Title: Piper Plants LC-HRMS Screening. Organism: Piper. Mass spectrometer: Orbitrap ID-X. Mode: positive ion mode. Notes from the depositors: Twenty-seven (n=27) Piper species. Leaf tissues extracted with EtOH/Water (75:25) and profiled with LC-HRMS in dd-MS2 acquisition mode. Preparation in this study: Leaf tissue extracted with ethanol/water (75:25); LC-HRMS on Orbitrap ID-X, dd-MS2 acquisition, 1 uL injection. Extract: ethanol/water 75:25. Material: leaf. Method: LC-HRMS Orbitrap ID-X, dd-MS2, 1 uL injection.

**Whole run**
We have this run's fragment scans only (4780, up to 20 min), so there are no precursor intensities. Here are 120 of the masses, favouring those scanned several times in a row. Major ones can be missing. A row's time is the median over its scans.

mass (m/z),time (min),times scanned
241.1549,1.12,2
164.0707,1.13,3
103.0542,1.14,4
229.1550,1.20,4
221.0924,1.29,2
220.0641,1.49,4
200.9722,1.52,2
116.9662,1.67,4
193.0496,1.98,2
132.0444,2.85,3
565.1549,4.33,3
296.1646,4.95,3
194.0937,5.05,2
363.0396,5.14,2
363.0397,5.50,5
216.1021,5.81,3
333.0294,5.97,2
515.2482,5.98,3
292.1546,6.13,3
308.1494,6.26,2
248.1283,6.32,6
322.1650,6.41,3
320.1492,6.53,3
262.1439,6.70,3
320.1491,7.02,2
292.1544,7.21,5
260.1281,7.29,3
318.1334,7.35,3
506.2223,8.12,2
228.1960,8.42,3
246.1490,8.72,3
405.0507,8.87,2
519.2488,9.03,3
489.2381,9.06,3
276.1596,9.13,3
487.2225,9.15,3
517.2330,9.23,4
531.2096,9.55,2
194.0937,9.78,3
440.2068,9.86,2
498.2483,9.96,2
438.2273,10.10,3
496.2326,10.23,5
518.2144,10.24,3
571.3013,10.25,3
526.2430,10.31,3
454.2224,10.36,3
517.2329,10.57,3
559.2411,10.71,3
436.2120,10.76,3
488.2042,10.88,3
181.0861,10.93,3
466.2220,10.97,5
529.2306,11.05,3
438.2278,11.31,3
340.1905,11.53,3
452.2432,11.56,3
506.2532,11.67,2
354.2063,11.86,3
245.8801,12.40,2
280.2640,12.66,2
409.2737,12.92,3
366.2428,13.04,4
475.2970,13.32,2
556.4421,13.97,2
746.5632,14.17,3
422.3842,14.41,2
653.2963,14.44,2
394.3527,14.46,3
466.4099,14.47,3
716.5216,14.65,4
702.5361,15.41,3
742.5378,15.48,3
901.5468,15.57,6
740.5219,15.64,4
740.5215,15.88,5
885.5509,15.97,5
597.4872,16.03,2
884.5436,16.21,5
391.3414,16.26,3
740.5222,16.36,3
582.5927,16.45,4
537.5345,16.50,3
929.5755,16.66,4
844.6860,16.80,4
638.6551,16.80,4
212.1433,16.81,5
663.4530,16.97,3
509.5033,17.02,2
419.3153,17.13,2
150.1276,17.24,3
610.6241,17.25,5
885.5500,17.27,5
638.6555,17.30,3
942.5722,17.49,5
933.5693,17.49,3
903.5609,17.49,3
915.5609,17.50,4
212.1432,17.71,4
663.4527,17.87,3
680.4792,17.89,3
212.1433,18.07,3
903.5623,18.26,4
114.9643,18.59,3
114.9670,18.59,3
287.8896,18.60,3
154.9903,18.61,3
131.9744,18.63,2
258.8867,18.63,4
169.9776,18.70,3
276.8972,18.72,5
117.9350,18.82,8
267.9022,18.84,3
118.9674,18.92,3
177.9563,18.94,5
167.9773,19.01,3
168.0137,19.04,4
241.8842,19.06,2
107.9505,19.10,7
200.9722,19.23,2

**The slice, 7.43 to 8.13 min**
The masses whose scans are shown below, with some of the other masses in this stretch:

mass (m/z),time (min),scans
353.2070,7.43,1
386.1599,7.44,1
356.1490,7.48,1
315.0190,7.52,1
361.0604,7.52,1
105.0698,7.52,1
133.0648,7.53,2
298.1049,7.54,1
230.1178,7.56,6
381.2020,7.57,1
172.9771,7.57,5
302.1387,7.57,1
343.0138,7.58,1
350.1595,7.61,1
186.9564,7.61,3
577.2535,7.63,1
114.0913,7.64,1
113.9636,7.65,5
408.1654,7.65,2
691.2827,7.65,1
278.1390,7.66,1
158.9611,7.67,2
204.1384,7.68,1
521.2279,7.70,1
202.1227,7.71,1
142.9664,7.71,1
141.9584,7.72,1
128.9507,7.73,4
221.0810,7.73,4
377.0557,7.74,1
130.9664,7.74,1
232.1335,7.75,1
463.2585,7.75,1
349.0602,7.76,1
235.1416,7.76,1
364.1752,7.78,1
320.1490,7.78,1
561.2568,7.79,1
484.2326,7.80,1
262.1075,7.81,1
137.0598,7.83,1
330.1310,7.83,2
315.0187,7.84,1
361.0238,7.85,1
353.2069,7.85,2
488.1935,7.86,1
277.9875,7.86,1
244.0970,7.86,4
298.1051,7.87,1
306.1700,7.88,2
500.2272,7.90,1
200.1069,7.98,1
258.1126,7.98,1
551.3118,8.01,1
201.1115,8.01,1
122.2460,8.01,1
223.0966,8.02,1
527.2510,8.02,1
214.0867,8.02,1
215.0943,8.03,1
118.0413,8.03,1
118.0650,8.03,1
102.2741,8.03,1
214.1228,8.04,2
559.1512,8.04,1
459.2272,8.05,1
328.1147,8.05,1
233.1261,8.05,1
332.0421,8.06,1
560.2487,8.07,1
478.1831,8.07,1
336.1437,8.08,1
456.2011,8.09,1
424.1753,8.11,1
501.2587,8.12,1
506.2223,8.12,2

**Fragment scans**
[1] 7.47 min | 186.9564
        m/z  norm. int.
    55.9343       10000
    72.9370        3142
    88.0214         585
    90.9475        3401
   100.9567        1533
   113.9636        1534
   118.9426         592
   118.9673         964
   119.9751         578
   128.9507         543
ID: Reads as inorganic or metal-containing ion.

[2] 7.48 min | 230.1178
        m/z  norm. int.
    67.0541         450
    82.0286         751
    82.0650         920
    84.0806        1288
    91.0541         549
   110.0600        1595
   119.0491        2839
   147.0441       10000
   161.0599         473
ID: The ion is C14H16NO2+. Class: Cinnamic acids and derivatives.
Assigned peaks:
161.0599 = C10H9O2+
147.0441 = C9H7O2+
119.0491 = C8H7O+
110.0600 = C6H8NO+
91.0541 = C7H7+
84.0806 = C5H10N+
82.0650 = C5H8N+
82.0286 = C4H4NO+
67.0541 = C5H7+

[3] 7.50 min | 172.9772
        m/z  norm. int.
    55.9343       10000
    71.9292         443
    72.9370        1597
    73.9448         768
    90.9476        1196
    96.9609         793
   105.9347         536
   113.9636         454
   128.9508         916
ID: Reads as inorganic or metal-containing ion.

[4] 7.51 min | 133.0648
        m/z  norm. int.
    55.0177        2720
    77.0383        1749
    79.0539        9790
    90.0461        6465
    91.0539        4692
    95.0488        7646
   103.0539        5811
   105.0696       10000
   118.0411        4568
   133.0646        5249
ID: The ion is C9H9O+. Class: Phenol ethers. May be an in-source fragment.
Assigned peaks:
133.0646 = C9H9O+ precursor
118.0411 = C8H6O+•
105.0696 = C8H9+
103.0539 = C8H7+
95.0488 = C6H7O+
91.0539 = C7H7+
90.0461 = C7H6+•
79.0539 = C6H7+
77.0383 = C6H5+
55.0177 = C3H3O+

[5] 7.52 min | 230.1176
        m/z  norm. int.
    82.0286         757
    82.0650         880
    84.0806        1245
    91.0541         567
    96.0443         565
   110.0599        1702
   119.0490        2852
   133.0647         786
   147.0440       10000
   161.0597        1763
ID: Ion C14H16NO2+, likely [M+H]+ of C14H15NO2; structure open.
Assigned peaks:
161.0597 = C10H9O2+
147.0440 = C9H7O2+
133.0647 = C9H9O+
119.0490 = C8H7O+
110.0599 = C6H8NO+
96.0443 = C5H6NO+
91.0541 = C7H7+
84.0806 = C5H10N+
82.0650 = C5H8N+
82.0286 = C4H4NO+
Possible structures for C14H15NO2 [M+H]+ (probability):
10% O=C(C=Cc1ccc(O)cc1)N1C=CCCC1 (in silico)
3% O=C(C=Cc1ccc(O)cc1)C1=CNCCC1 (in silico)
87% other

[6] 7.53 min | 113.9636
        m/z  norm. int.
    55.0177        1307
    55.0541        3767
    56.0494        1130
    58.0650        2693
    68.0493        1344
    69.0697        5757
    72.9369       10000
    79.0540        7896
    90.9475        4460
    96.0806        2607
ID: Reads as iron adduct ion (FeC2H4NO+). A better scan would help confirm this.

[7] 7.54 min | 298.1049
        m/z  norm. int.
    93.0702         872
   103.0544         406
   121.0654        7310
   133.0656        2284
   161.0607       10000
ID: The ion is C15H17NNaO4+. Another ion of the same compound would help confirm this.

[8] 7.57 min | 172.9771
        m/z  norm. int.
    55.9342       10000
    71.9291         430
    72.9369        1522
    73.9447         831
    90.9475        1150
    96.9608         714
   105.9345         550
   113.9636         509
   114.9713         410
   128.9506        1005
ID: Reads as inorganic or metal-containing ion.

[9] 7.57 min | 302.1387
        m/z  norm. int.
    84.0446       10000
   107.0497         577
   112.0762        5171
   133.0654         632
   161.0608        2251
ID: Best ion formula, uncertain: C17H20NO4+.
Assigned peaks:
133.0654 = C9H9O+
112.0762 = C6H10NO+
107.0497 = C7H7O+
84.0446 = C4H6NO+
Possible structures for C17H19NO4 [M+H]+ (probability):
9% O=C(C=CC=CC1CCCCC1)NC1=CC(=O)C2OC2C1=O
4% CC(C)CC=CC=CC=CC(=O)NC1=CC(=O)C2OC2C1=O
87% other

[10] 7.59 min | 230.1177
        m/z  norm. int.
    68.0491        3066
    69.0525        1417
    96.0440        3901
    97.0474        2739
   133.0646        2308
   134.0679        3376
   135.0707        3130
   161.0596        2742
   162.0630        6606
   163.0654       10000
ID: The ion is C14H16NO2+. A better scan would help confirm this. Much of the strong signal is not assigned to this ion.

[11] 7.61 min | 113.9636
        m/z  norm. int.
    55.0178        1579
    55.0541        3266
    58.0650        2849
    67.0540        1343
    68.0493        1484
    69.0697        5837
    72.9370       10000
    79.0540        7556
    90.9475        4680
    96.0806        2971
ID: Reads as iron adduct ion (FeC2H4NO+). A better scan would help confirm this.

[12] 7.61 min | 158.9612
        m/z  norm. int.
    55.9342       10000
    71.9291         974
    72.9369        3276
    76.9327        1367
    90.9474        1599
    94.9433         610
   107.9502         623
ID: Reads as inorganic or metal-containing ion.

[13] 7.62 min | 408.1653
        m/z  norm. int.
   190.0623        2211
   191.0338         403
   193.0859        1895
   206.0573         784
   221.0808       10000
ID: Best ion formula, uncertain: C20H26NO8+.
Assigned peaks:
221.0808 = C12H13O4+
193.0859 = C11H13O3+
191.0338 = C10H7O4+
190.0623 = C11H10O3+•

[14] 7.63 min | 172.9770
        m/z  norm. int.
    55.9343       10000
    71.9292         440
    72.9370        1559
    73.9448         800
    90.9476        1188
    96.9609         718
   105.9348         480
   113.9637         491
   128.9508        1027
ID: Reads as inorganic or metal-containing ion.

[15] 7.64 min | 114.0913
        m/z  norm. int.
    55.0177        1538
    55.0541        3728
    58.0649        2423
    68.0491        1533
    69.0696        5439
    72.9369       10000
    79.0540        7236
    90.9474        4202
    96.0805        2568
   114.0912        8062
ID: Ion C6H12NO+, likely [M+H]+ of C6H11NO; structure open.
Assigned peaks:
114.0912 = C6H12NO+ precursor
96.0805 = C6H10N+
79.0540 = C6H7+
69.0696 = C5H9+
68.0491 = C4H6N+
58.0649 = C3H8N+
55.0541 = C4H7+
55.0177 = C3H3O+
Possible structures (probability):
12% Caprolactam, OC1=NCCCCC1 as [M+H]+
4% Aminocaproic acid, NCCCCCC(=O)O as [M+H-H2O]+
4% Leucine, CC(C)CC(N)C(=O)O as [M+H-H2O]+
3% 3-iminohexan-2-one, CCCC(=N)C(C)=O as [M+H]+
77% other

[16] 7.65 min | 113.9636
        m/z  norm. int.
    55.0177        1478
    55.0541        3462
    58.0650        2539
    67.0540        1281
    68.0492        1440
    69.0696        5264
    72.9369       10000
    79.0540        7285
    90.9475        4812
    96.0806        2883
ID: Reads as iron adduct ion (FeC2H4NO+). A better scan would help confirm this.

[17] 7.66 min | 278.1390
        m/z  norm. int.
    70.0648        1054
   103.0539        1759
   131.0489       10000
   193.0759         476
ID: Ion C15H20NO4+, likely [M+H]+ of C15H19NO4; structure open.
Assigned peaks:
131.0489 = C9H7O+
103.0539 = C8H7+
70.0648 = C4H8N+
Possible structures for C15H19NO4 [M+H]+ (probability):
15% COc1cc(C=CCN2CCCC2C(=O)O)ccc1O
85% other

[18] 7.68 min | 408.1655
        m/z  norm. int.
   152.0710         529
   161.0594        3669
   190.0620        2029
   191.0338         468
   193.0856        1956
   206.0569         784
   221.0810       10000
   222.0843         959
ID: Best ion formula, uncertain: C20H26NO8+.
Assigned peaks:
221.0810 = C12H13O4+
193.0856 = C11H13O3+
191.0338 = C10H7O4+
190.0620 = C11H10O3+•
161.0594 = C10H9O2+
152.0710 = C8H10NO2+

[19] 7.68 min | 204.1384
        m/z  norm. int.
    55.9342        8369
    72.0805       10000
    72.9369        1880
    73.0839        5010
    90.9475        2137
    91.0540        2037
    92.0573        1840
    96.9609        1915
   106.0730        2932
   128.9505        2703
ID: Ion C13H18NO+, likely [M+H]+ of C13H17NO; structure open. Much of the strong signal is not assigned to this ion.

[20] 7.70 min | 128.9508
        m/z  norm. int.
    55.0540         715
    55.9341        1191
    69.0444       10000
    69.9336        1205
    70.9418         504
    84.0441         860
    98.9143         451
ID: Best ion formula, uncertain: C2H3Cl2O2+. This spectrum alone may not be enough to confirm it. Much of the strong signal is not assigned to this ion.

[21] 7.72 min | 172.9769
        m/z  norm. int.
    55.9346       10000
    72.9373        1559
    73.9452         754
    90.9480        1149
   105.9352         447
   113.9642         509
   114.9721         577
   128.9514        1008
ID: Reads as inorganic or metal-containing ion.

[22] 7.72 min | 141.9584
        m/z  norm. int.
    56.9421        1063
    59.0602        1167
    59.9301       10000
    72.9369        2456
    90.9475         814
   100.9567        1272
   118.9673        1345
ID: Reads as inorganic or metal-containing ion.

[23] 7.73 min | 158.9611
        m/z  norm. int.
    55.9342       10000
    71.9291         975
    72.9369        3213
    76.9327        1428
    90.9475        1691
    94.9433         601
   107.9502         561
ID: Reads as inorganic or metal-containing ion.

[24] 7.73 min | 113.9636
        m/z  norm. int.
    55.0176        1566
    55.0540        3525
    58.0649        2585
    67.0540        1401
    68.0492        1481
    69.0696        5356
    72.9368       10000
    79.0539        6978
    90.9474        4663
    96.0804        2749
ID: Reads as iron adduct ion (FeC2H4NO+). A better scan would help confirm this.

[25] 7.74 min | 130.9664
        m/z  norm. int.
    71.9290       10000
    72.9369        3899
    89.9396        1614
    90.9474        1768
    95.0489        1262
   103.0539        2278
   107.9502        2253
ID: Reads as inorganic or metal-containing ion.

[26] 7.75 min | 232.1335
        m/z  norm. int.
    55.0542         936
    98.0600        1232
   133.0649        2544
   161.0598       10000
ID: The ion is C14H18NO2+. Class: Cinnamic acids and derivatives.
Assigned peaks:
161.0598 = C10H9O2+
133.0649 = C9H9O+
98.0600 = C5H8NO+
55.0542 = C4H7+

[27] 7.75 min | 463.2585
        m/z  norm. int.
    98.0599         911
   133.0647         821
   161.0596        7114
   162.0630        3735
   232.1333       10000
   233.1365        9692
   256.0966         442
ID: Ion C28H35N2O4+, likely [2M+H]+ of C14H17NO2; structure open. Another ion of the same compound would help confirm this.
Assigned peaks:
256.0966 = C15H14NO3+
232.1333 = C14H18NO2+
161.0596 = C10H9O2+
133.0647 = C9H9O+
98.0599 = C5H8NO+

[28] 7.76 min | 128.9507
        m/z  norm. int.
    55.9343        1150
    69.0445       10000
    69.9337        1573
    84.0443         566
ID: Best ion formula, uncertain: C2H3Cl2O2+. This spectrum alone may not be enough to confirm it. Much of the strong signal is not assigned to this ion.

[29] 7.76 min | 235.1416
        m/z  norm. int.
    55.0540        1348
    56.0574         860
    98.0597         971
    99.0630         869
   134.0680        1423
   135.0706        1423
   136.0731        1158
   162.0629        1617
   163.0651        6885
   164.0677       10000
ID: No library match. Formula: undetermined. Low-mass fragments fit 98.0597 C5H8NO+, 55.0540 C4H7+.

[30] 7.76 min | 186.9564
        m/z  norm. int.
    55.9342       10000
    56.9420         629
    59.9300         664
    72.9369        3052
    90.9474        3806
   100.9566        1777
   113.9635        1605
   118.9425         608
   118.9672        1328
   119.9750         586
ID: Reads as inorganic or metal-containing ion.

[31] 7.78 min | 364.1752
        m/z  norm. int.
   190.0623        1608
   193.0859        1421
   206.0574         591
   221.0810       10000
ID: The ion is C19H26NO6+.
Assigned peaks:
221.0810 = C12H13O4+
193.0859 = C11H13O3+
190.0623 = C11H10O3+•

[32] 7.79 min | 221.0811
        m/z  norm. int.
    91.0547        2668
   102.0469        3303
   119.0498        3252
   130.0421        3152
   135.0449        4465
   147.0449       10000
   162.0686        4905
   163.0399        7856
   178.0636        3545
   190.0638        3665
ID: The ion is C12H13O4+. May be an in-source fragment.

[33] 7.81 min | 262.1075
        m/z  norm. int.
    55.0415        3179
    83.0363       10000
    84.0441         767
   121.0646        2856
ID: Ion C14H16NO4+, likely [M+H]+ of C14H15NO4; structure open.
Assigned peaks:
121.0646 = C8H9O+
84.0441 = C4H6NO+

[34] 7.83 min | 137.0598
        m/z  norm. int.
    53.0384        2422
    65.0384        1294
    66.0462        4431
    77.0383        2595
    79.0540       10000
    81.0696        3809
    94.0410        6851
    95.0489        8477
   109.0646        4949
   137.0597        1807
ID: The ion is C8H9O2+.
Assigned peaks:
137.0597 = C8H9O2+ precursor
109.0646 = C7H9O+
95.0489 = C6H7O+
94.0410 = C6H6O+•
81.0696 = C6H9+
79.0540 = C6H7+
77.0383 = C6H5+
65.0384 = C5H5+
53.0384 = C4H5+

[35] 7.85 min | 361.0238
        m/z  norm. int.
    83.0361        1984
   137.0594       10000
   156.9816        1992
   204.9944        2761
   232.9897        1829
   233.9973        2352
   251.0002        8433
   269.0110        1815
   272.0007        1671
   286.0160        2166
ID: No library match. Candidate ion formulas, none certain: C14H9N4O6S+, score 0.53. Top candidate: [M+H]+ of C14H8N4O6S.

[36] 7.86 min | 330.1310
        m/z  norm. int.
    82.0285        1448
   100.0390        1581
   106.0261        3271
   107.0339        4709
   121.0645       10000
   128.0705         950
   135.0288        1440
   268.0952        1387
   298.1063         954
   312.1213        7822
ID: Ion C16H21NNaO5+, likely [M+Na]+ of C16H21NO5; structure open. Another ion of the same compound would help confirm this.
Assigned peaks:
135.0288 = C4H7O5+
128.0705 = C6H10NO2+
121.0645 = C8H9O+
107.0339 = C3H7O4+
106.0261 = C4H5NNaO+
100.0390 = C4H6NO2+
82.0285 = C4H4NO+

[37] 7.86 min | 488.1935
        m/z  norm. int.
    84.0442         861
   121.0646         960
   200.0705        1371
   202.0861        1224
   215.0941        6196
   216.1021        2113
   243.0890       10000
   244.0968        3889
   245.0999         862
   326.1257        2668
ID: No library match. Formula: undetermined. Low-mass fragments fit 121.0646 C8H9O+, 84.0442 C4H6NO+.

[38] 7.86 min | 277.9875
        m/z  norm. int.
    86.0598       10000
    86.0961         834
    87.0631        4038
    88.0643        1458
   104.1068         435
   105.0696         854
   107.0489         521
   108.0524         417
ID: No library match. Formula: undetermined.

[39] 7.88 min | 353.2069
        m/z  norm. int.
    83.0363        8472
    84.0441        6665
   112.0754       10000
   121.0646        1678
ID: Best ion formula, uncertain: C18H29N2O5+. Another ion of the same compound would help confirm this.
Assigned peaks:
121.0646 = C8H9O+
112.0754 = C6H10NO+
84.0441 = C4H6NO+

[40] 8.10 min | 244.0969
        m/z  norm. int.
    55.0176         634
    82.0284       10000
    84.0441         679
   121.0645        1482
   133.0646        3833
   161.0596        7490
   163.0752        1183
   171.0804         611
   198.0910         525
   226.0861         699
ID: The ion is C14H14NO3+.
Assigned peaks:
226.0861 = C14H12NO2+
198.0910 = C13H12NO+
171.0804 = C12H11O+
163.0752 = C10H11O2+
161.0596 = C10H9O2+
133.0646 = C9H9O+
121.0645 = C8H9O+
84.0441 = C4H6NO+
82.0284 = C4H4NO+
55.0176 = C3H3O+

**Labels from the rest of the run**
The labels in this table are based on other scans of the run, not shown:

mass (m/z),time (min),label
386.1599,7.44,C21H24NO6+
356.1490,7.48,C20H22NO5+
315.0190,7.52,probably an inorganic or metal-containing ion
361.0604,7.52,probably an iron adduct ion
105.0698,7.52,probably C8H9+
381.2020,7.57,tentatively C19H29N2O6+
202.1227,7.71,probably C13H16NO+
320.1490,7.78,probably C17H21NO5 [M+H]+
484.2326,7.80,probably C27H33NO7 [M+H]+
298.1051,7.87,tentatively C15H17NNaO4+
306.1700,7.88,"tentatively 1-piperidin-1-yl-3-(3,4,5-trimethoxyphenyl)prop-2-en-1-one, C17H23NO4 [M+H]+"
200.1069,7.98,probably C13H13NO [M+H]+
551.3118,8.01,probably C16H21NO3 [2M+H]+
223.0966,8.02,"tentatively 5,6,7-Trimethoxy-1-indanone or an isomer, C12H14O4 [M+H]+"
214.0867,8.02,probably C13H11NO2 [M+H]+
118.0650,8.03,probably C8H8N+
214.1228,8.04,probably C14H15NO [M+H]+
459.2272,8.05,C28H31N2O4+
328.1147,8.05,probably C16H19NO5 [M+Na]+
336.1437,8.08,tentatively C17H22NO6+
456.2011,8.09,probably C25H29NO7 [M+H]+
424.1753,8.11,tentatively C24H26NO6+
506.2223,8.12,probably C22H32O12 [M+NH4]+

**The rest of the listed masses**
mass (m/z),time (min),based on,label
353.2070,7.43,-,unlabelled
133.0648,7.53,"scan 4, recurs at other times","C9H9O+ (perhaps background, or a peak's tail)"
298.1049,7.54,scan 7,probably C15H17NNaO4+
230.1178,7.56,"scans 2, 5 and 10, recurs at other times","probably C14H15NO2 [M+H]+ (perhaps background, or a peak's tail)"
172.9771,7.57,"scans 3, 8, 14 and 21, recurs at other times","probably an inorganic or metal-containing ion (perhaps background, or a peak's tail)"
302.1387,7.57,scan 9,tentatively C17H20NO4+
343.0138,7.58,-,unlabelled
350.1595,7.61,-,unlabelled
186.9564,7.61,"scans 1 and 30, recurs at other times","probably an inorganic or metal-containing ion (perhaps background, or a peak's tail)"
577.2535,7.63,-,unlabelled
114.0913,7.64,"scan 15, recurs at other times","probably C6H11NO [M+H]+ (perhaps background, or a peak's tail)"
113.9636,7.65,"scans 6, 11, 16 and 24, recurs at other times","probably an iron adduct ion (perhaps background, or a peak's tail)"
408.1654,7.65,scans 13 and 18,tentatively C20H26NO8+
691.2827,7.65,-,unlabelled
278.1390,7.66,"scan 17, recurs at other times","probably C15H19NO4 [M+H]+ (perhaps background, or a peak's tail)"
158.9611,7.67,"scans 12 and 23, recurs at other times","probably an inorganic or metal-containing ion (perhaps background, or a peak's tail)"
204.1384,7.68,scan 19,probably C13H17NO [M+H]+ (the spectrum may be mixed)
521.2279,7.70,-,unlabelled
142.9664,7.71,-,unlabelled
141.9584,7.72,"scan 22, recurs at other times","probably an inorganic or metal-containing ion (perhaps background, or a peak's tail)"
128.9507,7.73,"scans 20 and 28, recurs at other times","tentatively C2H3Cl2O2+ (the spectrum may be mixed) (perhaps background, or a peak's tail)"
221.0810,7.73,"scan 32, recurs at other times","probably C12H13O4+ (perhaps background, or a peak's tail)"
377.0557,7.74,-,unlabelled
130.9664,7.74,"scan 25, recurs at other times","probably an inorganic or metal-containing ion (perhaps background, or a peak's tail)"
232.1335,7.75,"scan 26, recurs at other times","C14H18NO2+ (perhaps background, or a peak's tail)"
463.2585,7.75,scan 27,probably C14H17NO2 [2M+H]+
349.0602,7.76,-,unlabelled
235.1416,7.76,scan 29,unlabelled
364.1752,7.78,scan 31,C19H26NO6+
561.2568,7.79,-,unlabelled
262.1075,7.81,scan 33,probably C14H15NO4 [M+H]+
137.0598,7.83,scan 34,C8H9O2+
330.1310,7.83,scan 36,probably C16H21NO5 [M+Na]+
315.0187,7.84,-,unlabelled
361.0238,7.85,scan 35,unlabelled
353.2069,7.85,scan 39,tentatively C18H29N2O5+
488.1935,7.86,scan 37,unlabelled
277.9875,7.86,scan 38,unlabelled
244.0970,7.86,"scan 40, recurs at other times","C14H14NO3+ (perhaps background, or a peak's tail)"
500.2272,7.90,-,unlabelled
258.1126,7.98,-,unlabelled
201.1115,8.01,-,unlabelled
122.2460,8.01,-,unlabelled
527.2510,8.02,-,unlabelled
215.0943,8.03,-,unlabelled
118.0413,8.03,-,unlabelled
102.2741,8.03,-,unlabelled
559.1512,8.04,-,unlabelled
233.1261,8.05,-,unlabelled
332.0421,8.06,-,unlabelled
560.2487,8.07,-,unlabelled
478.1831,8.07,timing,probably [M+Na]+ of the molecule that gives 456.2011 (C25H29NO7)
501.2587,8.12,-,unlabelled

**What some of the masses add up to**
- At 8.09 min, 2 masses probably come from one molecule, C25H29NO7: 456.2011 [M+H]+ and 478.1831 [M+Na]+.